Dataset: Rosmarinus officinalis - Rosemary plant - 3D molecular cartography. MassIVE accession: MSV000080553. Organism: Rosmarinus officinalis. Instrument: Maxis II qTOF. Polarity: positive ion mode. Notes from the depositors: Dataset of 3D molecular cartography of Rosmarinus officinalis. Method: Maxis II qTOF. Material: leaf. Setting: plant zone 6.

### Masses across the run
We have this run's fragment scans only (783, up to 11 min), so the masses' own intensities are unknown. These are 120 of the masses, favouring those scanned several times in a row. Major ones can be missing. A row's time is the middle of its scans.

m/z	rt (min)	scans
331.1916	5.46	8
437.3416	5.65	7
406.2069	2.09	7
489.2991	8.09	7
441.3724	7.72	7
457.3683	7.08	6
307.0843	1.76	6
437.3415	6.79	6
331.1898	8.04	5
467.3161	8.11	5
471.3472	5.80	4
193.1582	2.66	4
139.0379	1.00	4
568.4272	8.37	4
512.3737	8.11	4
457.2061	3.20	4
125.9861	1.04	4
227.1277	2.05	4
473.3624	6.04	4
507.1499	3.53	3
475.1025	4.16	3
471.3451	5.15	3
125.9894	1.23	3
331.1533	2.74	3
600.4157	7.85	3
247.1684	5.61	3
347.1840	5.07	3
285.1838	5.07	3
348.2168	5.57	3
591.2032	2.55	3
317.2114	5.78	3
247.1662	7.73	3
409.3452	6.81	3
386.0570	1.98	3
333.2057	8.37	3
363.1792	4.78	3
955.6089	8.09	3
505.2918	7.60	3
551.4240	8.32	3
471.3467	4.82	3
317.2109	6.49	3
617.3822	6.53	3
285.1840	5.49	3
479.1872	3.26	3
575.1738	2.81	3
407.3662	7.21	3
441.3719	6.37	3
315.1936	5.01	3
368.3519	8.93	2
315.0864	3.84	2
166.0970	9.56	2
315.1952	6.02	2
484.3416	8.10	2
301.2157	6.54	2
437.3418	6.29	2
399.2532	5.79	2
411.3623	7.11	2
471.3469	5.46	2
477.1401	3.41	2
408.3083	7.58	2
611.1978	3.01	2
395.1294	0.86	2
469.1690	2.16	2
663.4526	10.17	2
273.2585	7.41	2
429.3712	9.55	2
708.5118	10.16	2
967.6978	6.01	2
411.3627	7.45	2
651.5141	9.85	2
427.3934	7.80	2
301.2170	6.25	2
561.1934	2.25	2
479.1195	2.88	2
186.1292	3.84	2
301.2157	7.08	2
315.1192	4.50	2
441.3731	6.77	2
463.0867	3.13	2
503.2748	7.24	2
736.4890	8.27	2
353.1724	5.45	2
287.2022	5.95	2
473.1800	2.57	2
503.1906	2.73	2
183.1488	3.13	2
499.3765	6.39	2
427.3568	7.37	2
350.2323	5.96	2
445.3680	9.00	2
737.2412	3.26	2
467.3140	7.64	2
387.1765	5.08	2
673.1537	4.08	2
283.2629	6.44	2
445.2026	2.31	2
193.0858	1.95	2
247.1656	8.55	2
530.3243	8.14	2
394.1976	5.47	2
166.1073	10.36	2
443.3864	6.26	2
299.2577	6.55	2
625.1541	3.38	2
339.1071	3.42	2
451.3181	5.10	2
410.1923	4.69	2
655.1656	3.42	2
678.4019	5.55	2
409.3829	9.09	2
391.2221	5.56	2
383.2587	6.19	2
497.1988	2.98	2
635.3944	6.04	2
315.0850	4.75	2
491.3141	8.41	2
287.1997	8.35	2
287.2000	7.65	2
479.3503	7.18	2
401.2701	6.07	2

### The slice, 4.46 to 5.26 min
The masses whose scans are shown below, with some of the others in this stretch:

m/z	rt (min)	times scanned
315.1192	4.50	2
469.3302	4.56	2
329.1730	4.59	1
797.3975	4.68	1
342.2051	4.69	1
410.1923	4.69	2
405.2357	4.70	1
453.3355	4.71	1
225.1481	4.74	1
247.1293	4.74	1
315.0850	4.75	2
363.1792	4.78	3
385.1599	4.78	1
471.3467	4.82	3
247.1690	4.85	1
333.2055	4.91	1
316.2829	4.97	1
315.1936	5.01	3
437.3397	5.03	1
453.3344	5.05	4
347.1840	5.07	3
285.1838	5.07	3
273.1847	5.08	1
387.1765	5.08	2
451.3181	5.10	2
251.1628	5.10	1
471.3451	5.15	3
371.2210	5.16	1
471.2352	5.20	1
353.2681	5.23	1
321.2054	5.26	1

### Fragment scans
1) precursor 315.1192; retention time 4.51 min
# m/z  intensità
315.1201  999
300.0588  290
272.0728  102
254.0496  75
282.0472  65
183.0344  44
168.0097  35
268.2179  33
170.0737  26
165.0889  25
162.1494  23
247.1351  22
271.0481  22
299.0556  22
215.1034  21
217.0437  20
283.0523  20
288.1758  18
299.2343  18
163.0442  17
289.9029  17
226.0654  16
Ion formula C16H20NaO5+; adduct and structure open. This ion alone may not settle the call.

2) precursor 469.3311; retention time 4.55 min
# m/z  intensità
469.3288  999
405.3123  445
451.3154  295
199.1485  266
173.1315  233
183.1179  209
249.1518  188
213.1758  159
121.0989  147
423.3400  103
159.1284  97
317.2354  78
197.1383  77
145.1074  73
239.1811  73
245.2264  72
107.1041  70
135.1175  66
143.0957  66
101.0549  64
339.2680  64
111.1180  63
Assigned ions: 405.3123 C29H41O+, 339.2680 C24H35O+, 245.2264 C18H29+, 199.1485 C15H19+, 173.1315 C13H17+, 135.1175 C10H15+. Ion formula C30H45O4+; adduct and structure open.

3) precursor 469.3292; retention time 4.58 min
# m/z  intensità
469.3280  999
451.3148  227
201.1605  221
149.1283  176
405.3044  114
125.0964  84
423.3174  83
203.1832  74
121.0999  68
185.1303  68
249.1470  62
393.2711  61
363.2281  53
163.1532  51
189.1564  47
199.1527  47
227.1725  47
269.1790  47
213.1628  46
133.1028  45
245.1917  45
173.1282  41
Tentative composition C30H45O4+. A better scan would help confirm this.

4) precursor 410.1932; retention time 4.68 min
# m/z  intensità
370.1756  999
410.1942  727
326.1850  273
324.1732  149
Candidate ion formulas, none certain: C24H28NO5+ 0.10. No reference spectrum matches.

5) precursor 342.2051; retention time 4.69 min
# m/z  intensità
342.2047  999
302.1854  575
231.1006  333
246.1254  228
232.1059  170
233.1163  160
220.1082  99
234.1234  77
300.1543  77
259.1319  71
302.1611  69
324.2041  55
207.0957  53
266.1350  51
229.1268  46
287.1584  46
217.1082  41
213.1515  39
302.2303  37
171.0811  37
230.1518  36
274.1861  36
Tentative composition C21H28NO3+. A better scan would help confirm this. (p = 0.75)

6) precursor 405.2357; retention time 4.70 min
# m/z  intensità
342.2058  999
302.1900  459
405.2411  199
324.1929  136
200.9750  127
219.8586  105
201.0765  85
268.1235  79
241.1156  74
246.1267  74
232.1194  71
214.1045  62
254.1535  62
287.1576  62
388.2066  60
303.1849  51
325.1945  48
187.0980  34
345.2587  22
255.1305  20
Tentative composition C22H33N2O5+. A better scan would help confirm this. (p = 0.71)

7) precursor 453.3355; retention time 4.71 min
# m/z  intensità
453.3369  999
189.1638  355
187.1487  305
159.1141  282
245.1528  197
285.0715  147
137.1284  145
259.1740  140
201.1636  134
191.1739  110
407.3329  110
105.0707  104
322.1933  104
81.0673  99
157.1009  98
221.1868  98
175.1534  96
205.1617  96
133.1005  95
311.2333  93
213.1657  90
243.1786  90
Fragment formulas: 189.1638 C14H21+, 187.1487 C14H19+. Ion formula C30H45O3+; adduct and structure open.

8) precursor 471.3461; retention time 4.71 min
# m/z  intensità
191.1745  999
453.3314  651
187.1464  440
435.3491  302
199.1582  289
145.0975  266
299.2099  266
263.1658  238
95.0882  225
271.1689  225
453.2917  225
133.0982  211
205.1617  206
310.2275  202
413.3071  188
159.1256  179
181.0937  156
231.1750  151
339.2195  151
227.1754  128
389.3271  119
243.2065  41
Fragments: 413.3071 C27H41O3+, 271.1689 C18H23O2+, 231.1750 C16H23O+. Ion formula C30H47O4+; adduct and structure open. Much of the strong signal is not assigned to this ion.

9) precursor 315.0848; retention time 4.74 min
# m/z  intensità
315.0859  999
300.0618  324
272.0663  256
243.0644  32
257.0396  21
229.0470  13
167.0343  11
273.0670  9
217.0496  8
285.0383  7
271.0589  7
Tentatively Pilloin, COc1cc(O)c2c(=O)cc(-c3ccc(OC)c(O)c3)oc2c1 (C17H14O6, [M+H]+). (p = 0.70).
Ranked candidates for C17H14O6 [M+H]+:
  Pilloin, COc1cc(O)c2c(=O)cc(-c3ccc(OC)c(O)c3)oc2c1, p=70%
  Velutin, COc1cc(O)c2c(=O)cc(-c3ccc(O)c(OC)c3)oc2c1, p=8%
  something else, p=22%

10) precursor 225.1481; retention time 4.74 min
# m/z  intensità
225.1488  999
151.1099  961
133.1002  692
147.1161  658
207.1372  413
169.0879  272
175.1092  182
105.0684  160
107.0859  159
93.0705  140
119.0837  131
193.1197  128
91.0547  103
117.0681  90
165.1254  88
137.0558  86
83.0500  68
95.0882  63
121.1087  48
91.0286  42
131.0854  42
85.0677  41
Losses from the precursor: H2O to 207.1372. C13H21O3+; most likely C13H20O3 as [M+H]+. No structure assigned. A better scan would help confirm this. (p = 0.87)

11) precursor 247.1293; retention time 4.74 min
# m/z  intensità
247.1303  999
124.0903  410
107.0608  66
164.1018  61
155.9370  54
Elutes with scan 10, and together they fit one molecule, C13H20O3, as [M+H]+ there and [M+Na]+ here. So this ion is probably C13H20NaO3+.

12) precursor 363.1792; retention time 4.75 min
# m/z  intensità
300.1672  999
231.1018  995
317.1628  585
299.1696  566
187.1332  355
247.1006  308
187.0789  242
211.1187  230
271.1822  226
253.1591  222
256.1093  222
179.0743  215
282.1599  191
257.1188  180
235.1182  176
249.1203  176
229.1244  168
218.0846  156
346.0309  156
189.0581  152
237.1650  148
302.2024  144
Ion formula C20H27O6+; adduct and structure open. A better scan would help confirm this. Much of the strong signal is not assigned to this ion.

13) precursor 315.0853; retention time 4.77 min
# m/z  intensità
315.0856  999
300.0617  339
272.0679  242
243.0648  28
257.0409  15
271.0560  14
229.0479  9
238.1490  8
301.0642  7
Tentatively Pilloin, COc1cc(O)c2c(=O)cc(-c3ccc(OC)c(O)c3)oc2c1 (C17H14O6, [M+H]+). (p = 0.70).
Ranked candidates for C17H14O6 [M+H]+:
  Pilloin, COc1cc(O)c2c(=O)cc(-c3ccc(OC)c(O)c3)oc2c1, p=70%
  Velutin, COc1cc(O)c2c(=O)cc(-c3ccc(O)c(OC)c3)oc2c1, p=8%
  something else, p=22%

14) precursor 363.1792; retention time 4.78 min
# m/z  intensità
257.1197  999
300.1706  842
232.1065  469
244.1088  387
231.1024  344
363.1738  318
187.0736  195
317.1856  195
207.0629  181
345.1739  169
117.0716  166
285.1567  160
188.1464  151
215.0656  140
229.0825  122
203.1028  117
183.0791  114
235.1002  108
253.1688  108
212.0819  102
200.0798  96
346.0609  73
Ion formula C20H27O6+; adduct and structure open. A better scan would help confirm this.

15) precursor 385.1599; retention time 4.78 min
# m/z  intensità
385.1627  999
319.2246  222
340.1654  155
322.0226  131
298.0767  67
Tentative composition C20H26NaO6+. A better scan would help confirm this.

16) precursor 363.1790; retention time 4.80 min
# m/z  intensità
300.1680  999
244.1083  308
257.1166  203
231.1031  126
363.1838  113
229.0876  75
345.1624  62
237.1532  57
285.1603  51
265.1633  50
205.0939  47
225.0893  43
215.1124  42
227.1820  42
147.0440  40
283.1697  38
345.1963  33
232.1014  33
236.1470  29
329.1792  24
Tentative composition C20H27O6+. A better scan would help confirm this. Much of the strong signal is not assigned to this ion.

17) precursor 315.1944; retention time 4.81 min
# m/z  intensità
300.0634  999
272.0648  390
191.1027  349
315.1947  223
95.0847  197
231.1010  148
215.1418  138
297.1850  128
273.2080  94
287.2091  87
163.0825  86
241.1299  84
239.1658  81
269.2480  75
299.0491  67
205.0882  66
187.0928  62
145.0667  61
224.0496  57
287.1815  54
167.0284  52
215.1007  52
Losses from the precursor: H2O to 297.1850. Ion formula C20H27O3+; adduct and structure open. A better scan would help confirm this.

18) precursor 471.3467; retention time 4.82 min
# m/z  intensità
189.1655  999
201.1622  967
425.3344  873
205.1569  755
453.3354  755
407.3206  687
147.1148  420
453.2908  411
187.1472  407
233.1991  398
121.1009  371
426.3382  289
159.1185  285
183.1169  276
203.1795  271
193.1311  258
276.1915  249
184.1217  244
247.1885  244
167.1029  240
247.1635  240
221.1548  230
Losses from the precursor: H2O to 453.3354. Ion formula C30H47O4+; adduct and structure open.

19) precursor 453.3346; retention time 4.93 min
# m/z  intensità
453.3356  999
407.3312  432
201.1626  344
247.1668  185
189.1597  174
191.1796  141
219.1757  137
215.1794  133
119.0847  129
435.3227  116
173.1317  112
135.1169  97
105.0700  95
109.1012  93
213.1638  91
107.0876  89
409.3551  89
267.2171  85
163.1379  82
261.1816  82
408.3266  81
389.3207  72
Fragments: 435.3227 C30H43O2+, 407.3312 C29H43O+, 215.1794 C16H23+, 201.1626 C15H21+, 191.1796 C14H23+, 119.0847 C9H11+. Ion formula C30H45O3+; adduct and structure open. (p = 0.95)

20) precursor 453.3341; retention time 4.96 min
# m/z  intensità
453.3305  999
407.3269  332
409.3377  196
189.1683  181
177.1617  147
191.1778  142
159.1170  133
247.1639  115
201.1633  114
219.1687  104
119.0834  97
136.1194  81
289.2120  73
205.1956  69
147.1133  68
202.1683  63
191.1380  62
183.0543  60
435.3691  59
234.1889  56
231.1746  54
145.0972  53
Losses from the precursor: CH2O2 to 407.3269. Small ions: 159.1170 C12H15+. Formula: undetermined. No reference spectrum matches.

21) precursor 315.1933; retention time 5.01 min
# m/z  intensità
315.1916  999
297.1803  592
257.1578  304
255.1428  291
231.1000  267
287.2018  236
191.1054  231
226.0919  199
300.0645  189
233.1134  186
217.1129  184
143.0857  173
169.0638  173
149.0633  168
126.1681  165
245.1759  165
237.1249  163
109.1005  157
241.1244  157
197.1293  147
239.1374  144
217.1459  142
Small ions: 109.1005 C8H13+. Formula: undetermined. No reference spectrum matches.

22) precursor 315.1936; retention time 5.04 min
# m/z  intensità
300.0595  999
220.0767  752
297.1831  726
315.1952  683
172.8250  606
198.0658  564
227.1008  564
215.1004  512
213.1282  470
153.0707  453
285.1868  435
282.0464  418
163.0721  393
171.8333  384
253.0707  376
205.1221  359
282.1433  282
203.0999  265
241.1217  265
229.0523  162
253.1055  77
Losses from the precursor: H2O to 297.1831. Tentative composition C20H27O3+. A better scan would help confirm this.

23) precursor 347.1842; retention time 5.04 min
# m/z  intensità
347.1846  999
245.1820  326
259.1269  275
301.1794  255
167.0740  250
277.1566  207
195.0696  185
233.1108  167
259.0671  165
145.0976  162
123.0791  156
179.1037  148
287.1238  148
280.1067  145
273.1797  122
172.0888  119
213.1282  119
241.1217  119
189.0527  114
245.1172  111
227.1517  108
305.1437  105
Losses from the precursor: CH2O2 to 301.1794. C20H27O5+; most likely C20H26O5 as [M+H]+. No structure assigned.

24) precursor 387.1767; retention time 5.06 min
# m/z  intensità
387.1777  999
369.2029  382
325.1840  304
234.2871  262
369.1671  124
Losses from the precursor: H2O to 369.1671. Tentative composition C20H28NaO6+.

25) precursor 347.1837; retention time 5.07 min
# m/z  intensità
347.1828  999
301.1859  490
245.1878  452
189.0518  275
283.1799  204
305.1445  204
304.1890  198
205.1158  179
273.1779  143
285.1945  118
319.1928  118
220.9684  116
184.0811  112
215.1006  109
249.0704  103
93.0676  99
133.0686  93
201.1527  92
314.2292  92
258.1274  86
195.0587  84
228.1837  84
Tentative composition C20H27O5+. A better scan would help confirm this. Much of the strong signal is not assigned to this ion.

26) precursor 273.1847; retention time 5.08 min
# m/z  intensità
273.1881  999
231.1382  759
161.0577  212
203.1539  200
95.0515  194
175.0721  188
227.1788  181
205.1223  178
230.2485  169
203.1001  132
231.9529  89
Losses from the precursor: C3H6 to 231.1382, CH2O2 to 227.1788, C5H8 to 205.1223. Candidate ion formulas, none certain: C18H25O2+ 0.23. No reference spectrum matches.

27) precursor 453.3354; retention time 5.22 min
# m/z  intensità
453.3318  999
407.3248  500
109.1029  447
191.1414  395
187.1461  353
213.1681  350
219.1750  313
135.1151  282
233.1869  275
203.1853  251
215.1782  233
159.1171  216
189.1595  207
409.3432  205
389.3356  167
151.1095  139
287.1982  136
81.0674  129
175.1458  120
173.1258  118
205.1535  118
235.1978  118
Losses from the precursor: CO2 to 409.3432. Small ions: 159.1171 C12H15+. Formula: undetermined. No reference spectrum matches.

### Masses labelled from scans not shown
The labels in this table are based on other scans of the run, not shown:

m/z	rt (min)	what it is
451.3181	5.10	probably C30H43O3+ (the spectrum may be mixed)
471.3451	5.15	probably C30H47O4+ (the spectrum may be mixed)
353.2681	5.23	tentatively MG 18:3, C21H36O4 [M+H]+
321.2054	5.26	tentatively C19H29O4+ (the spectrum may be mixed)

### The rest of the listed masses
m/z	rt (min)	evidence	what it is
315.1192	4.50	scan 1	probably C16H20NaO5+
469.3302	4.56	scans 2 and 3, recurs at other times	probably C30H45O4+ (perhaps background, or a peak's tail)
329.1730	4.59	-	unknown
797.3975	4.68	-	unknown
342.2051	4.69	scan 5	tentatively C21H28NO3+
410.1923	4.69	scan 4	unknown
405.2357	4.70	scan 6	tentatively C22H33N2O5+
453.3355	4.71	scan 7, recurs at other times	probably C30H45O3+ (perhaps background, or a peak's tail)
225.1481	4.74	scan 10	probably C13H20O3 [M+H]+
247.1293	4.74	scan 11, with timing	probably [M+Na]+ of the molecule that gives 225.1481 (C13H20O3)
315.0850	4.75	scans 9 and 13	tentatively Pilloin, C17H14O6 [M+H]+
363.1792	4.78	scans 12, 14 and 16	probably C20H27O6+ (the spectrum may be mixed)
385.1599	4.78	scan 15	tentatively C20H26NaO6+
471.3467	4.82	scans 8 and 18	probably C30H47O4+ (the spectrum may be mixed)
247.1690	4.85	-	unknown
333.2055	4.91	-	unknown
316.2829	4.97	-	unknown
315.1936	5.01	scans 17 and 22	probably C20H27O3+
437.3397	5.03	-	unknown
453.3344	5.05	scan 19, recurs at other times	C30H45O3+ (perhaps background, or a peak's tail)
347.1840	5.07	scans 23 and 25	probably C20H26O5 [M+H]+
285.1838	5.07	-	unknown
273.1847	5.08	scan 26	unknown
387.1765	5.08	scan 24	tentatively C20H28NaO6+
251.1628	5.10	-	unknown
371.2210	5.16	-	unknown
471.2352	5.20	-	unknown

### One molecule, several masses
- At 4.74 min, 2 masses probably come from one molecule, C13H20O3: 225.1481 [M+H]+ and 247.1293 [M+Na]+.